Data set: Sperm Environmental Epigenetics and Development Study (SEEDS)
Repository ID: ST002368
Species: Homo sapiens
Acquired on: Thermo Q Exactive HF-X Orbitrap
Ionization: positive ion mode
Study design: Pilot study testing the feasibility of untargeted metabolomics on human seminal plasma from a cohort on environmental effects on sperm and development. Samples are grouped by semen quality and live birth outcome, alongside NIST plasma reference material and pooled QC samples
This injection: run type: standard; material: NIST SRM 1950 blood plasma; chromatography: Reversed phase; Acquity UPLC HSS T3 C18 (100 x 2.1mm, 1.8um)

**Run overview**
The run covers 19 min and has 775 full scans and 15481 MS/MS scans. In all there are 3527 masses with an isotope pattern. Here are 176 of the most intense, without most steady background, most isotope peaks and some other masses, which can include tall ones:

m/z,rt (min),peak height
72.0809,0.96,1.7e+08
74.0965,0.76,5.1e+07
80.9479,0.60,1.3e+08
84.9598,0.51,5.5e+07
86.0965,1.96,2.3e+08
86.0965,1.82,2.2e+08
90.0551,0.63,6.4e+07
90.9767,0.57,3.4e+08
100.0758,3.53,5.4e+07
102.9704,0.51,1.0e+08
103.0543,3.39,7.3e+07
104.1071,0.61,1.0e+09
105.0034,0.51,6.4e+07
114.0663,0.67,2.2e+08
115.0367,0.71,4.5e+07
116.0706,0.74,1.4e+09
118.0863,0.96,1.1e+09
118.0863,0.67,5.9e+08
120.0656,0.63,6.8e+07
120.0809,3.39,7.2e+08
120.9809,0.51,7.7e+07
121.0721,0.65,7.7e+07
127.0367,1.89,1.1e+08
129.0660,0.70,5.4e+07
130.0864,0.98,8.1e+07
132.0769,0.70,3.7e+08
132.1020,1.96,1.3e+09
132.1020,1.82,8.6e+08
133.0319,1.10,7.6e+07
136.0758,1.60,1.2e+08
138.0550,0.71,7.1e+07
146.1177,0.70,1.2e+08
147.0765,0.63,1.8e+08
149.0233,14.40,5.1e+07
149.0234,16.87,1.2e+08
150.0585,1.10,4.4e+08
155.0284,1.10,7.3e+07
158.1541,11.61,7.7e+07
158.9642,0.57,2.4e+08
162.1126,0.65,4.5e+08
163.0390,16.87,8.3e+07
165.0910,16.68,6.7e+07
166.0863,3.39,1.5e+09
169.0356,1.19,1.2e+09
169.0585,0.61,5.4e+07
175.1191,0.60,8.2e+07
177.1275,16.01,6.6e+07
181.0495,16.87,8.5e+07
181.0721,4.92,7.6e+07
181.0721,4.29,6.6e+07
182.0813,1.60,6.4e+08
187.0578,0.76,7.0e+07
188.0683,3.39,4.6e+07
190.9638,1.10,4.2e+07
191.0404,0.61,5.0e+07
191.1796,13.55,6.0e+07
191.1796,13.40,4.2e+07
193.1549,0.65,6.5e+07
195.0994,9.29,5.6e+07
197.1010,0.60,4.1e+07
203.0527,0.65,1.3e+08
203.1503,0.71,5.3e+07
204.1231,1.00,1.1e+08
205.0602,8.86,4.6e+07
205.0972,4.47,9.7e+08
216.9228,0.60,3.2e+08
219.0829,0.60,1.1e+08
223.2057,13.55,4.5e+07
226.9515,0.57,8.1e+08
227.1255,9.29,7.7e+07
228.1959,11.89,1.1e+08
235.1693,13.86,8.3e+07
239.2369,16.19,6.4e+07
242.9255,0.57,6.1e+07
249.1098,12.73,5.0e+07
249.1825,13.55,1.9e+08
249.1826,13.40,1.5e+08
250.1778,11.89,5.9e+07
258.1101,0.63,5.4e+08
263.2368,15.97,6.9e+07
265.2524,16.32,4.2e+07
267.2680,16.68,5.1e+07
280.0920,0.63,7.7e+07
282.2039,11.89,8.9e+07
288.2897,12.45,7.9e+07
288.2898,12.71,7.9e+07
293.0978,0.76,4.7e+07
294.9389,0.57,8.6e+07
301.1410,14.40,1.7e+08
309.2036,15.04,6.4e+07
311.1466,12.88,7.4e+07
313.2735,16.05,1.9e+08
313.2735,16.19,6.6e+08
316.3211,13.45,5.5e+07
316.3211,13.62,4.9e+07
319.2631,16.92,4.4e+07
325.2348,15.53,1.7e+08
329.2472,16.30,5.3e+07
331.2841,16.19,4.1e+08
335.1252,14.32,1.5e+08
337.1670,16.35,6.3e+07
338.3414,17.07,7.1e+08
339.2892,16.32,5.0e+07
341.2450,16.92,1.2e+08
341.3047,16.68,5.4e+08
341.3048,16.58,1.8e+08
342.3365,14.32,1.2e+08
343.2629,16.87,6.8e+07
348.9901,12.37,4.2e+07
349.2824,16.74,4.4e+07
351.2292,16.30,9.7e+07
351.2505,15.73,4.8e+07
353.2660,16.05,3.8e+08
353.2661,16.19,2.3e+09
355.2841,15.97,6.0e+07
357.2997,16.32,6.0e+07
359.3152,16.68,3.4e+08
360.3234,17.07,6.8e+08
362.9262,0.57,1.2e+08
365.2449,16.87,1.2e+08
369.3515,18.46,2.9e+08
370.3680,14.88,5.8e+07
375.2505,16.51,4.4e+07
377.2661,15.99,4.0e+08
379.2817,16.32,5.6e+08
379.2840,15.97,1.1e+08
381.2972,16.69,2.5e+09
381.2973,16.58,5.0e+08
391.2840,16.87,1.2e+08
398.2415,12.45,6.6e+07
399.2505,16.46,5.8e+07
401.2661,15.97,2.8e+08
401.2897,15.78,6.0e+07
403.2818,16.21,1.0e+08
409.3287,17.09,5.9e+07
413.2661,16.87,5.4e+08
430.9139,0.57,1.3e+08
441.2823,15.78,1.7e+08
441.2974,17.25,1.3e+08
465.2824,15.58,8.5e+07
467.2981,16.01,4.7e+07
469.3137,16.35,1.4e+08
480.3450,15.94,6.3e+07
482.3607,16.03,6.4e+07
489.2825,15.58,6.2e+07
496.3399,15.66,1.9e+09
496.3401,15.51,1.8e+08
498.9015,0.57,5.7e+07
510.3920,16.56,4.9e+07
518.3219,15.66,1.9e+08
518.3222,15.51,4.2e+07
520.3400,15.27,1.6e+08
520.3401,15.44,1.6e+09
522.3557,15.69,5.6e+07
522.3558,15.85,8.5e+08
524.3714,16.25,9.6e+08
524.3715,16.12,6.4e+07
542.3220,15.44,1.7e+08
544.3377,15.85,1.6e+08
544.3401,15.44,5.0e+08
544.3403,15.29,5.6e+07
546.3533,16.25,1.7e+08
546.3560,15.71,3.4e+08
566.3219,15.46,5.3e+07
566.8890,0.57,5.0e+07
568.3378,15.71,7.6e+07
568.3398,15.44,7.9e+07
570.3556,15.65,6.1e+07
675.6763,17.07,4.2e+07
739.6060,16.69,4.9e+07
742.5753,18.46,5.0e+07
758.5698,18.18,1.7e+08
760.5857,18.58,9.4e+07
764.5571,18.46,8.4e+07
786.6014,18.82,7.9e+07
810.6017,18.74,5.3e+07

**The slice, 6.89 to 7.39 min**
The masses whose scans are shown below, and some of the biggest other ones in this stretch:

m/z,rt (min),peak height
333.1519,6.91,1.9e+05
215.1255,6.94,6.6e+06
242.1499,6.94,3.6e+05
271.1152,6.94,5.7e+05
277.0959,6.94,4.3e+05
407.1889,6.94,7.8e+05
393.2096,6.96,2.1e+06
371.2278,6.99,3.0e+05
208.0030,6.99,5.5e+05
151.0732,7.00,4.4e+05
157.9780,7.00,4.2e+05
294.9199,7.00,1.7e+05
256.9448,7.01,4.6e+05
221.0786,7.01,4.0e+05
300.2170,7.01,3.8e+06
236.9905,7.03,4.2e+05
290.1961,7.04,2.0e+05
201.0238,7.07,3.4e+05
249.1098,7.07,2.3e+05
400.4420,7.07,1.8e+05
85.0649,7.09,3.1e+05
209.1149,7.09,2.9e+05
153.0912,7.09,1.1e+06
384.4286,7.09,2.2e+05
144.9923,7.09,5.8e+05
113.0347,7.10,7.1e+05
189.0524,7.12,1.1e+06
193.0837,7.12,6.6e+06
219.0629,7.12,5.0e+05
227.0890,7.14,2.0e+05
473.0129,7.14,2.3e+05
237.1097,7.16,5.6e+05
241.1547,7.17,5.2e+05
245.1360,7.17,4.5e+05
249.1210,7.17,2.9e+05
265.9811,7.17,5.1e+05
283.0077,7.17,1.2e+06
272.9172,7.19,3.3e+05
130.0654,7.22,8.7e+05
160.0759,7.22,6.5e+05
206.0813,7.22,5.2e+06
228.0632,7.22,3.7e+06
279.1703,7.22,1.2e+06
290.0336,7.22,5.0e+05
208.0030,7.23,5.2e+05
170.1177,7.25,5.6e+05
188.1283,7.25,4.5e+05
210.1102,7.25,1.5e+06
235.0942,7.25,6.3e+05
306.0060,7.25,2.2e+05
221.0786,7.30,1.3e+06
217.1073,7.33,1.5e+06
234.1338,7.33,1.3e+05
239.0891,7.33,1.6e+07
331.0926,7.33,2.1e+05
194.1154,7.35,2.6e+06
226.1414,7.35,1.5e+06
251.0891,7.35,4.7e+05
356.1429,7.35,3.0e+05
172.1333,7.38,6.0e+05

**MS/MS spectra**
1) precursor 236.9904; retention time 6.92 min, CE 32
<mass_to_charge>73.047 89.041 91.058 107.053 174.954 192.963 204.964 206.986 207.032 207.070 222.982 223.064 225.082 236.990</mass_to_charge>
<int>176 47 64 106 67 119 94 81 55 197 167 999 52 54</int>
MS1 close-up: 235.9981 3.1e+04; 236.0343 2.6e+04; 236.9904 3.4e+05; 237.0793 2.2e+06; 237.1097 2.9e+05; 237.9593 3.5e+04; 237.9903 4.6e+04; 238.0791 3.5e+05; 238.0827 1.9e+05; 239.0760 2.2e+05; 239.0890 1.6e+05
Likely siloxane background ion. The spectrum may be mixed.

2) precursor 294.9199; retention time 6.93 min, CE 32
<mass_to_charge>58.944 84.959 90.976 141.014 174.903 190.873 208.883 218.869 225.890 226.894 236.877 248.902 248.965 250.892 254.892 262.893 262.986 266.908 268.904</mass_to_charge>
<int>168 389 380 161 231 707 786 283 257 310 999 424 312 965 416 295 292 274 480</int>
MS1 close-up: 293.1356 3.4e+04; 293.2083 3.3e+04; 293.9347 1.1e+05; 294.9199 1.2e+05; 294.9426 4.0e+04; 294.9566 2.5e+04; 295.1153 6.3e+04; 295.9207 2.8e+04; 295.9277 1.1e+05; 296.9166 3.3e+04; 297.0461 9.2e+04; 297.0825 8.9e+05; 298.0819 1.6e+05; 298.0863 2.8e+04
Likely inorganic or metal-containing ion. The spectrum may be mixed.

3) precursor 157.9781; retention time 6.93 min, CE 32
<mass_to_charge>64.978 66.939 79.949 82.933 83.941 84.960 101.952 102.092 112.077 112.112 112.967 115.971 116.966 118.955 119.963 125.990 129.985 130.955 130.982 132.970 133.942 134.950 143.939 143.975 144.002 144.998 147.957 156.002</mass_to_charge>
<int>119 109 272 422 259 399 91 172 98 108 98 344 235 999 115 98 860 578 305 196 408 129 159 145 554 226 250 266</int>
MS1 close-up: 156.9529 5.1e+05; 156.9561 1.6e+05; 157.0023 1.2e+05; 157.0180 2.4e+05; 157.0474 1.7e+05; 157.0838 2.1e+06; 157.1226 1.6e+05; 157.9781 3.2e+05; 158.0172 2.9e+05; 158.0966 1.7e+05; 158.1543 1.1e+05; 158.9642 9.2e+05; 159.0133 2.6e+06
Likely inorganic or metal-containing ion. The spectrum may be mixed.

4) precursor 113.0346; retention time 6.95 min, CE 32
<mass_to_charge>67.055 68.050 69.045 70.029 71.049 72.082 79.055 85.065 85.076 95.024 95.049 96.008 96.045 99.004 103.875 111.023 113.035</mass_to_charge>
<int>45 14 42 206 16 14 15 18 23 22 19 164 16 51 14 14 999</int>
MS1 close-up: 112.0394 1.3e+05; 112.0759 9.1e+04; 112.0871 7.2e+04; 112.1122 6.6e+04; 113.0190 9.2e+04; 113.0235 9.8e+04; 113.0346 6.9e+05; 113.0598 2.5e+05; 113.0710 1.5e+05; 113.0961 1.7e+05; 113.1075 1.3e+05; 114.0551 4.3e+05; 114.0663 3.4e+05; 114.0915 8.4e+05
[M+H]+ of C4H4N2O2; best candidate, uncertain: Uracil, O=c1cc[nH]c(=O)[nH]1. The spectrum may be mixed.
Peak assignments:
  69.045: C3H5N2+ (CO2 lost)
  70.029: C3H4NO+ (HNCO lost)
  95.024: C4H3N2O+ (H2O lost)
  96.008: C4H2NO2+ (NH3 lost)
  113.035: C4H5N2O2+ (precursor)
Structure candidates for C4H4N2O2 [M+H]+, most likely first:
  Uracil, O=c1cc[nH]c(=O)[nH]1: 0.65
  something else: 0.35

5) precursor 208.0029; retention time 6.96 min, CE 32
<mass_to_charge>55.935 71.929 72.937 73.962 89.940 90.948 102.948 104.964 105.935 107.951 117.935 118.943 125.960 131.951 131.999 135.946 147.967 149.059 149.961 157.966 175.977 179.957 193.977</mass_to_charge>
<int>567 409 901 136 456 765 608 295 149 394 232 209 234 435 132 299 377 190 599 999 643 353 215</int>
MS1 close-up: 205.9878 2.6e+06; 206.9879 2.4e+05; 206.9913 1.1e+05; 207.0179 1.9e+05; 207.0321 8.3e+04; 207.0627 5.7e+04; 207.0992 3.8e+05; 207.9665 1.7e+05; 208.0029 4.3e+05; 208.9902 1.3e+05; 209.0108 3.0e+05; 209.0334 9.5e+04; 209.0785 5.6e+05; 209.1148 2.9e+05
Likely inorganic or metal-containing ion.

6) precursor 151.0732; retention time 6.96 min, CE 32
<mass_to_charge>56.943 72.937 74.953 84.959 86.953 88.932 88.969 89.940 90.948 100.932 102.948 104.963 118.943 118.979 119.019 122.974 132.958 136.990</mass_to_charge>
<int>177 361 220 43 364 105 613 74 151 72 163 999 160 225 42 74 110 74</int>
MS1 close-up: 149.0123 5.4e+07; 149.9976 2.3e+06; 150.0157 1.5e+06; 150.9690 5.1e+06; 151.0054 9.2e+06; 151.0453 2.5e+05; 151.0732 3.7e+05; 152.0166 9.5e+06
Tentative composition C7H12NaO2+. This ion alone may not settle the call. Much of the strong signal is not assigned to this ion. The spectrum may be mixed.

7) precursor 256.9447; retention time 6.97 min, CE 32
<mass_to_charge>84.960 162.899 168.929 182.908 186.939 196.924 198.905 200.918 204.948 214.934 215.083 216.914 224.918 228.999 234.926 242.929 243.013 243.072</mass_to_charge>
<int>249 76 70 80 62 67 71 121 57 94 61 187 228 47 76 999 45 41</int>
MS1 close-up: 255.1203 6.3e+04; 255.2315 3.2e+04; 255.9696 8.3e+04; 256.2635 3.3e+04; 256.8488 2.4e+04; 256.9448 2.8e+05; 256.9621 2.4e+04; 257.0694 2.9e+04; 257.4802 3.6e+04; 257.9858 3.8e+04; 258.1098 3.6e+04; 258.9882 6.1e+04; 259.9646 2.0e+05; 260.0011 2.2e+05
Likely inorganic or metal-containing ion.

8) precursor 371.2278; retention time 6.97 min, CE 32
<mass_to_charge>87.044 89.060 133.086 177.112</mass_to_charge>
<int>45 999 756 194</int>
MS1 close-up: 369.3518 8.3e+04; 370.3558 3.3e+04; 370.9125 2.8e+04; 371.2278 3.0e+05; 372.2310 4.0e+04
Octaethylene glycol, OCCOCCOCCOCCOCCOCCOCCOCCO; C16H34O9, [M+H]+. No standard was run. Likely class: Organooxygen compounds.
Peak assignments:
  87.044: C4H7O2+
  89.060: C4H9O2+
  133.086: C6H13O3+
  177.112: C8H17O4+
Structure candidates for C16H34O9 [M+H]+, most likely first:
  Octaethylene glycol, OCCOCCOCCOCCOCCOCCOCCOCCO: 0.92
  something else: 0.08

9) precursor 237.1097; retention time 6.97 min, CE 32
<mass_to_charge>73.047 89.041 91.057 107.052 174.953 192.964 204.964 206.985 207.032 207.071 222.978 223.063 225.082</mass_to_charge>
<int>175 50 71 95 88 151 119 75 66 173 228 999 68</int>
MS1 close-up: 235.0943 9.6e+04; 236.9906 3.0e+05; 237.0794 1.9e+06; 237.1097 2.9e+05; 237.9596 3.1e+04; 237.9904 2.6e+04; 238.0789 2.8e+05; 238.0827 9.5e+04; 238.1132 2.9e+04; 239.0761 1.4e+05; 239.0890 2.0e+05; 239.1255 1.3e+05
Likely siloxane background ion. The spectrum may be mixed.

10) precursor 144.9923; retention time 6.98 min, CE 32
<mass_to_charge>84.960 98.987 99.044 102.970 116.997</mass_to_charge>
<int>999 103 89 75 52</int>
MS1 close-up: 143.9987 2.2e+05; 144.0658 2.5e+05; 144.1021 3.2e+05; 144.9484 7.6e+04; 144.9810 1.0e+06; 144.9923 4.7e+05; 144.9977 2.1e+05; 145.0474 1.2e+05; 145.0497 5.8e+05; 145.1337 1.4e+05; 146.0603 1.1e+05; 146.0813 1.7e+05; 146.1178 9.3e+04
Likely inorganic or metal-containing ion. This scan alone may not settle the call. The spectrum may be mixed.

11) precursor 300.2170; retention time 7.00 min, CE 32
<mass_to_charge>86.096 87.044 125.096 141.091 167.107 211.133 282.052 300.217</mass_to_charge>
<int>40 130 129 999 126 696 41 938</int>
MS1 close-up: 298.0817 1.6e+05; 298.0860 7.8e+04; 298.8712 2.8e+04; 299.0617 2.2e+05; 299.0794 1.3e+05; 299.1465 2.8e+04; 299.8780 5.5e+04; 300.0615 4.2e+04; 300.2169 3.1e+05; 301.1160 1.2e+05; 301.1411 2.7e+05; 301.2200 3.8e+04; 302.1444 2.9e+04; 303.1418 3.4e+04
The ion is C16H30NO4+.
Peak assignments:
  86.096: C5H12N+
  87.044: C4H7O2+
  125.096: C8H13O+
  141.091: C8H13O2+
  167.107: C10H15O2+
  211.133: C12H19O3+ (C4H11NO lost)
  300.217: C16H30NO4+ (precursor)

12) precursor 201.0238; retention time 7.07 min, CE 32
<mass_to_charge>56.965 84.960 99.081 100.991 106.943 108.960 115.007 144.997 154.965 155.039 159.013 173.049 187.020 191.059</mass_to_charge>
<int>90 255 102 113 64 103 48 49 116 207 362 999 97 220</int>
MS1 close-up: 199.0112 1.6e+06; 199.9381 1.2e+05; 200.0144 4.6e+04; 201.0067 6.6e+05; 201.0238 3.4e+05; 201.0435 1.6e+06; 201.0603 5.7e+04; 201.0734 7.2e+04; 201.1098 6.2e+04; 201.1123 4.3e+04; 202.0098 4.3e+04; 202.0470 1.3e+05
Precursor loses C2H2O to 159.013. No confident formula. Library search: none. The spectrum may be mixed.

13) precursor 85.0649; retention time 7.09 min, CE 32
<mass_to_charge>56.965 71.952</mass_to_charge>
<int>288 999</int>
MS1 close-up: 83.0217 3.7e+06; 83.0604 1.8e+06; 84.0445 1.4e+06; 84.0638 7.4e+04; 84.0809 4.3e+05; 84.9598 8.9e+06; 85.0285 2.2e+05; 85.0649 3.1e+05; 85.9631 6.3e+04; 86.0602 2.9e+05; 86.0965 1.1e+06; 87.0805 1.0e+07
The ion is C5H9O+. Possibly formed in the source. The spectrum may be mixed.

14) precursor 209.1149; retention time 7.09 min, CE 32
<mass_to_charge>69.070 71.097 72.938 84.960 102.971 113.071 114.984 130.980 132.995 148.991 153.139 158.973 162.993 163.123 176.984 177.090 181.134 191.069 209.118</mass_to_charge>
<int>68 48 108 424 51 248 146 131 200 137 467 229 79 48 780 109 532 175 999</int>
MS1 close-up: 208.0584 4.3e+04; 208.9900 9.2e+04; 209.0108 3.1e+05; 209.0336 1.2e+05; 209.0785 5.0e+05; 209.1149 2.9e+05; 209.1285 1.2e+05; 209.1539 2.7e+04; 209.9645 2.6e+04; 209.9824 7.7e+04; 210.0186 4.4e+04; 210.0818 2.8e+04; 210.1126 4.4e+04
Low-mass fragments fit 163.123 C10H15N2+, 69.070 C5H9+. No confident formula. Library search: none. The spectrum may be mixed.

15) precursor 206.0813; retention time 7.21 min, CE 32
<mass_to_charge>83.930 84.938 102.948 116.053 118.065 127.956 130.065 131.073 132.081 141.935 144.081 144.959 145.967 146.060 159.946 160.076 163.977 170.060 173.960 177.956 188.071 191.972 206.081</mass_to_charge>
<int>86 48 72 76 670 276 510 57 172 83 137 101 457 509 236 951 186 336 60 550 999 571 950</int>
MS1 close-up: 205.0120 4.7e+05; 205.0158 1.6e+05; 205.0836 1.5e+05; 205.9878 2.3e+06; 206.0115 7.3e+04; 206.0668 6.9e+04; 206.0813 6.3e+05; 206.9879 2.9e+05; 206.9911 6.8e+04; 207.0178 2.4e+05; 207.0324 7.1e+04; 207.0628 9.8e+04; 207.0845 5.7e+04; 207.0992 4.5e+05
Likely Indolelactic acid, O=C(O)C(O)Cc1c[nH]c2ccccc12 (C11H11NO3, [M+H]+). The spectrum may be mixed.
Peak assignments:
  118.065: C8H8N+ (C3H4O3 lost)
  130.065: C9H8N+ indolylmethyl (quinolinium)
  132.081: C9H10N+ (C2H2O3 lost)
  144.081: C10H10N+ (CH2O3 lost)
  146.060: C9H8NO+ (C2H4O2 lost)
  160.076: C10H10NO+ (CH2O2 lost)
  170.060: C11H8NO+ (2 H2O lost)
  188.071: C11H10NO2+ (H2O lost)
  206.081: C11H12NO3+ (precursor)
Structure candidates for C11H11NO3 [M+H]+, most likely first:
  Indolelactic acid, O=C(O)C(O)Cc1c[nH]c2ccccc12: 0.83
  something else: 0.17

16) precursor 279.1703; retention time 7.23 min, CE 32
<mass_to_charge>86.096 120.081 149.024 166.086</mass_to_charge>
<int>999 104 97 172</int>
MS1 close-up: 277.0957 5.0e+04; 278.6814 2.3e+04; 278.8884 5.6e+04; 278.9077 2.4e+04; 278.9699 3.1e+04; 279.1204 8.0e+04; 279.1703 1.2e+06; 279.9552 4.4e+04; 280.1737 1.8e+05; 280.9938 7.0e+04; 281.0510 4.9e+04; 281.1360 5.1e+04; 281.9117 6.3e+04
Neutral formula C15H22N2O3 ([M+H]+); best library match H-Leu-Phe-OH, SMILES CC(C)CC(N)C(=O)NC(Cc1ccccc1)C(=O)O. Isomers are not excluded. Compound class: Organic acids and derivatives / Carboxylic acids and derivatives.
Peak assignments:
  86.096: C5H12N+
  120.081: C8H10N+
  149.024: C8H5O3+
  166.086: C9H12NO2+

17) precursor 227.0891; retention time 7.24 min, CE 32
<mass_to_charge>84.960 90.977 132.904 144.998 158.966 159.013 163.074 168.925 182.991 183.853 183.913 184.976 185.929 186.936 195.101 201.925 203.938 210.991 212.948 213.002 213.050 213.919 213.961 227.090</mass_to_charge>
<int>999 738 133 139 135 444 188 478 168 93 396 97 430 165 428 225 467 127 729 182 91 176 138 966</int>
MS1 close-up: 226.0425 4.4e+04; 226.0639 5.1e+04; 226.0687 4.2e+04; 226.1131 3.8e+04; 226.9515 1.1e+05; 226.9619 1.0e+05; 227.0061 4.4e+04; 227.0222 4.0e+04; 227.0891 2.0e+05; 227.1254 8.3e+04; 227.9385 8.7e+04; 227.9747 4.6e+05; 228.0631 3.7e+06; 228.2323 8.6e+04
Likely inorganic or metal-containing ion. This scan alone may not settle the call. The spectrum may be mixed.

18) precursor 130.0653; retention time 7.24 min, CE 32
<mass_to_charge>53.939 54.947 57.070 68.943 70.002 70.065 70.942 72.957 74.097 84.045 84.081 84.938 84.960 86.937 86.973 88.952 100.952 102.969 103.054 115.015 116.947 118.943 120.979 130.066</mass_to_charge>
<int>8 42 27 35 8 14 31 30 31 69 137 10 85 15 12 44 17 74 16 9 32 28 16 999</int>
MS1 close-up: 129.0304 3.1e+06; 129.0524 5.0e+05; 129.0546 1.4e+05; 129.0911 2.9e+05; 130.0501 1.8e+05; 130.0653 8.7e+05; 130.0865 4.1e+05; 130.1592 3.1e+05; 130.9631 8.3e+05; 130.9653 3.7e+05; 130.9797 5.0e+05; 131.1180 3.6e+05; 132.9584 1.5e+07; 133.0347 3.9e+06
The ion is C9H8N+. Possibly formed in the source. The spectrum may be mixed.

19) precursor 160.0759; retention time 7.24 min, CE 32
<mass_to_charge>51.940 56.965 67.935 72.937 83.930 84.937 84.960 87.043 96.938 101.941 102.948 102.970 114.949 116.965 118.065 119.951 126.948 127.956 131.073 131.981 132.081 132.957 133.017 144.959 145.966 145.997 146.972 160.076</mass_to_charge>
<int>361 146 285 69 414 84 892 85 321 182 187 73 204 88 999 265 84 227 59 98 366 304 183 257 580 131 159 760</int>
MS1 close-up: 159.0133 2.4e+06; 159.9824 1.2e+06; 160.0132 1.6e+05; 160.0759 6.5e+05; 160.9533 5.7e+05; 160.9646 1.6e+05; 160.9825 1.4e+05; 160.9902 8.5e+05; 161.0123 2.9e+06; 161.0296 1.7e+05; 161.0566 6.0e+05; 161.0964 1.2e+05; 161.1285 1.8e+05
The ion is C10H10NO+. Possibly formed in the source. Much of the strong signal is not assigned to this ion. The spectrum may be mixed.

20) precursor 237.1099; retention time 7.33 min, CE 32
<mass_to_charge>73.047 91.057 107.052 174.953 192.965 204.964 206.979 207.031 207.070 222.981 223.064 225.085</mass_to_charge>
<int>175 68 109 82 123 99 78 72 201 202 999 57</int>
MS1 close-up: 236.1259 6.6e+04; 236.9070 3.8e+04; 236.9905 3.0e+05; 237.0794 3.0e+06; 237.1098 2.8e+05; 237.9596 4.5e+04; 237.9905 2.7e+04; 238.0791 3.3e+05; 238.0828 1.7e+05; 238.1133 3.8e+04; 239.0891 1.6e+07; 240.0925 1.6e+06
Likely siloxane background ion. The spectrum may be mixed.

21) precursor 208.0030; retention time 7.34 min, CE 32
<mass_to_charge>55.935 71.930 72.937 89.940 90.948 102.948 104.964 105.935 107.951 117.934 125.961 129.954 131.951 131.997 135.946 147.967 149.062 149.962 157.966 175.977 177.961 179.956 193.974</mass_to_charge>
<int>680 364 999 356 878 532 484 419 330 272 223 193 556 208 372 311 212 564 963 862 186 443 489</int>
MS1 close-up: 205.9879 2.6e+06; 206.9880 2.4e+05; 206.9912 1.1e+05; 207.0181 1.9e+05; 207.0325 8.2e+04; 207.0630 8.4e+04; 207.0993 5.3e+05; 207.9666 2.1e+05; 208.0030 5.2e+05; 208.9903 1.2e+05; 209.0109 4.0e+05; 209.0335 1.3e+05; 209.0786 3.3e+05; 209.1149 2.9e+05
Likely inorganic or metal-containing ion.

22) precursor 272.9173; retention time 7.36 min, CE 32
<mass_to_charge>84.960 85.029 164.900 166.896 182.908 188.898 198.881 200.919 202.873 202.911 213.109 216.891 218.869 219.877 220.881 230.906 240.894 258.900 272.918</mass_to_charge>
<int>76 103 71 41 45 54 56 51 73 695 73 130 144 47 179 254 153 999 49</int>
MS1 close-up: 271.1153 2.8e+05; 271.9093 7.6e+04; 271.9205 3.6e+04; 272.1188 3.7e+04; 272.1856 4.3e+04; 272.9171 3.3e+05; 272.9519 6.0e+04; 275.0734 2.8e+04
Likely inorganic or metal-containing ion.

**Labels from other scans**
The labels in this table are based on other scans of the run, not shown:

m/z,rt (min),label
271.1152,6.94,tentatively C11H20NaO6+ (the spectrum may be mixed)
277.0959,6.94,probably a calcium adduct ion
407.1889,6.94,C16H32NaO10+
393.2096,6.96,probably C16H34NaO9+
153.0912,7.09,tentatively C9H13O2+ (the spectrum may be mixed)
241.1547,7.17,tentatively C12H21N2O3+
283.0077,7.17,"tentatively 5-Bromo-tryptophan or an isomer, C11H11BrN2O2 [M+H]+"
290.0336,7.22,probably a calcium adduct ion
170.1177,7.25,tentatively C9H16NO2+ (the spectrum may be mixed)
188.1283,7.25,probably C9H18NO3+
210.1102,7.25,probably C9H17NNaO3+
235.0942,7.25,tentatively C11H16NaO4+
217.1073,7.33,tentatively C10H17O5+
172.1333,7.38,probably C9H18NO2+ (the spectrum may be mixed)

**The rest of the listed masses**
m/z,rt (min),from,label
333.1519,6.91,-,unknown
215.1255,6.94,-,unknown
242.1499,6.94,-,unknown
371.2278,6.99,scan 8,"Octaethylene glycol, C16H34O9 [M+H]+, usually a lab contaminant"
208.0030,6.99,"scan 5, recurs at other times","probably an inorganic or metal-containing ion (perhaps background, or a peak's tail)"
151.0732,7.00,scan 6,tentatively C7H12NaO2+ (the spectrum may be mixed)
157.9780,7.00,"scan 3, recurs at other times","probably an inorganic or metal-containing ion (perhaps background, or a peak's tail)"
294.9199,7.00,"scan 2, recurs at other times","probably an inorganic or metal-containing ion (perhaps background, or a peak's tail)"
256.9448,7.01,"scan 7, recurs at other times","probably an inorganic or metal-containing ion (perhaps background, or a peak's tail)"
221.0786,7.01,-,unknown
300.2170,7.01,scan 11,C16H30NO4+
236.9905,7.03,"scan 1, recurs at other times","probably a siloxane background ion (perhaps background, or a peak's tail)"
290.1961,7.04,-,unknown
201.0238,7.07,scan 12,unknown
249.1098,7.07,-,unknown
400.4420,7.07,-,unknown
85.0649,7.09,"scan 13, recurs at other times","probably C5H9O+ (the spectrum may be mixed) (perhaps background, or a peak's tail)"
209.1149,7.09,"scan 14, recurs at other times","unknown (perhaps background, or a peak's tail)"
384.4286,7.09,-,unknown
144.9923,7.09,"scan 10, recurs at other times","probably an inorganic or metal-containing ion (perhaps background, or a peak's tail)"
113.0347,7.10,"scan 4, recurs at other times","tentatively Uracil, C4H4N2O2 [M+H]+ (the spectrum may be mixed) (perhaps background, or a peak's tail)"
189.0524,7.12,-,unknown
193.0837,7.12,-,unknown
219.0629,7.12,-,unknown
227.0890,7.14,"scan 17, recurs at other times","probably an inorganic or metal-containing ion (perhaps background, or a peak's tail)"
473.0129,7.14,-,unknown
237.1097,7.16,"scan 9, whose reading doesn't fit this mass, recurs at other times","unknown (perhaps background, or a peak's tail)"
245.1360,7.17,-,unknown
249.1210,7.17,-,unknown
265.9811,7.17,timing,probably [M+H-NH3]+ of the molecule that gives 283.0077 (tentatively 5-Bromo-tryptophan or an isomer)
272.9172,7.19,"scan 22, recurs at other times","probably an inorganic or metal-containing ion (perhaps background, or a peak's tail)"
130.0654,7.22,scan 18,probably C9H8N+ (the spectrum may be mixed)
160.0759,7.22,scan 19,probably C10H10NO+ (the spectrum may be mixed)
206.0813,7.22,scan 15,"likely Indolelactic acid, C11H11NO3 [M+H]+ (the spectrum may be mixed)"
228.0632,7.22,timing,probably [M+Na]+ of the molecule that gives 206.0813 (likely Indolelactic acid)
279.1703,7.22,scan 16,"putatively H-Leu-Phe-OH or an isomer, C15H22N2O3 [M+H]+"
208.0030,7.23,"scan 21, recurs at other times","probably an inorganic or metal-containing ion (perhaps background, or a peak's tail)"
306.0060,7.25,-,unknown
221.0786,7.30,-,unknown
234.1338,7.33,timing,probably [M+NH4]+ of the molecule that gives 217.1073 (tentatively C10H16O5)
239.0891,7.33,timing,probably [M+Na]+ of the molecule that gives 217.1073 (tentatively C10H16O5)
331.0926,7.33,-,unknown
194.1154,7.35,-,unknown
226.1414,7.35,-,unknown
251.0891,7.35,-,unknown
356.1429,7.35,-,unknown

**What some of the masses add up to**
- At 7.17 min, 2 masses probably come from one molecule, tentatively 5-Bromo-tryptophan or an isomer (C11H11BrN2O2): 283.0077 [M+H]+ and 265.9811 [M+H-NH3]+.
- At 7.22 min, 2 masses probably come from one molecule, likely Indolelactic acid (C11H11NO3): 206.0813 [M+H]+ and 228.0632 [M+Na]+.
- At 7.33 min, 3 masses probably come from one molecule, C10H16O5: 217.1073 [M+H]+, 239.0891 [M+Na]+ and 234.1338 [M+NH4]+.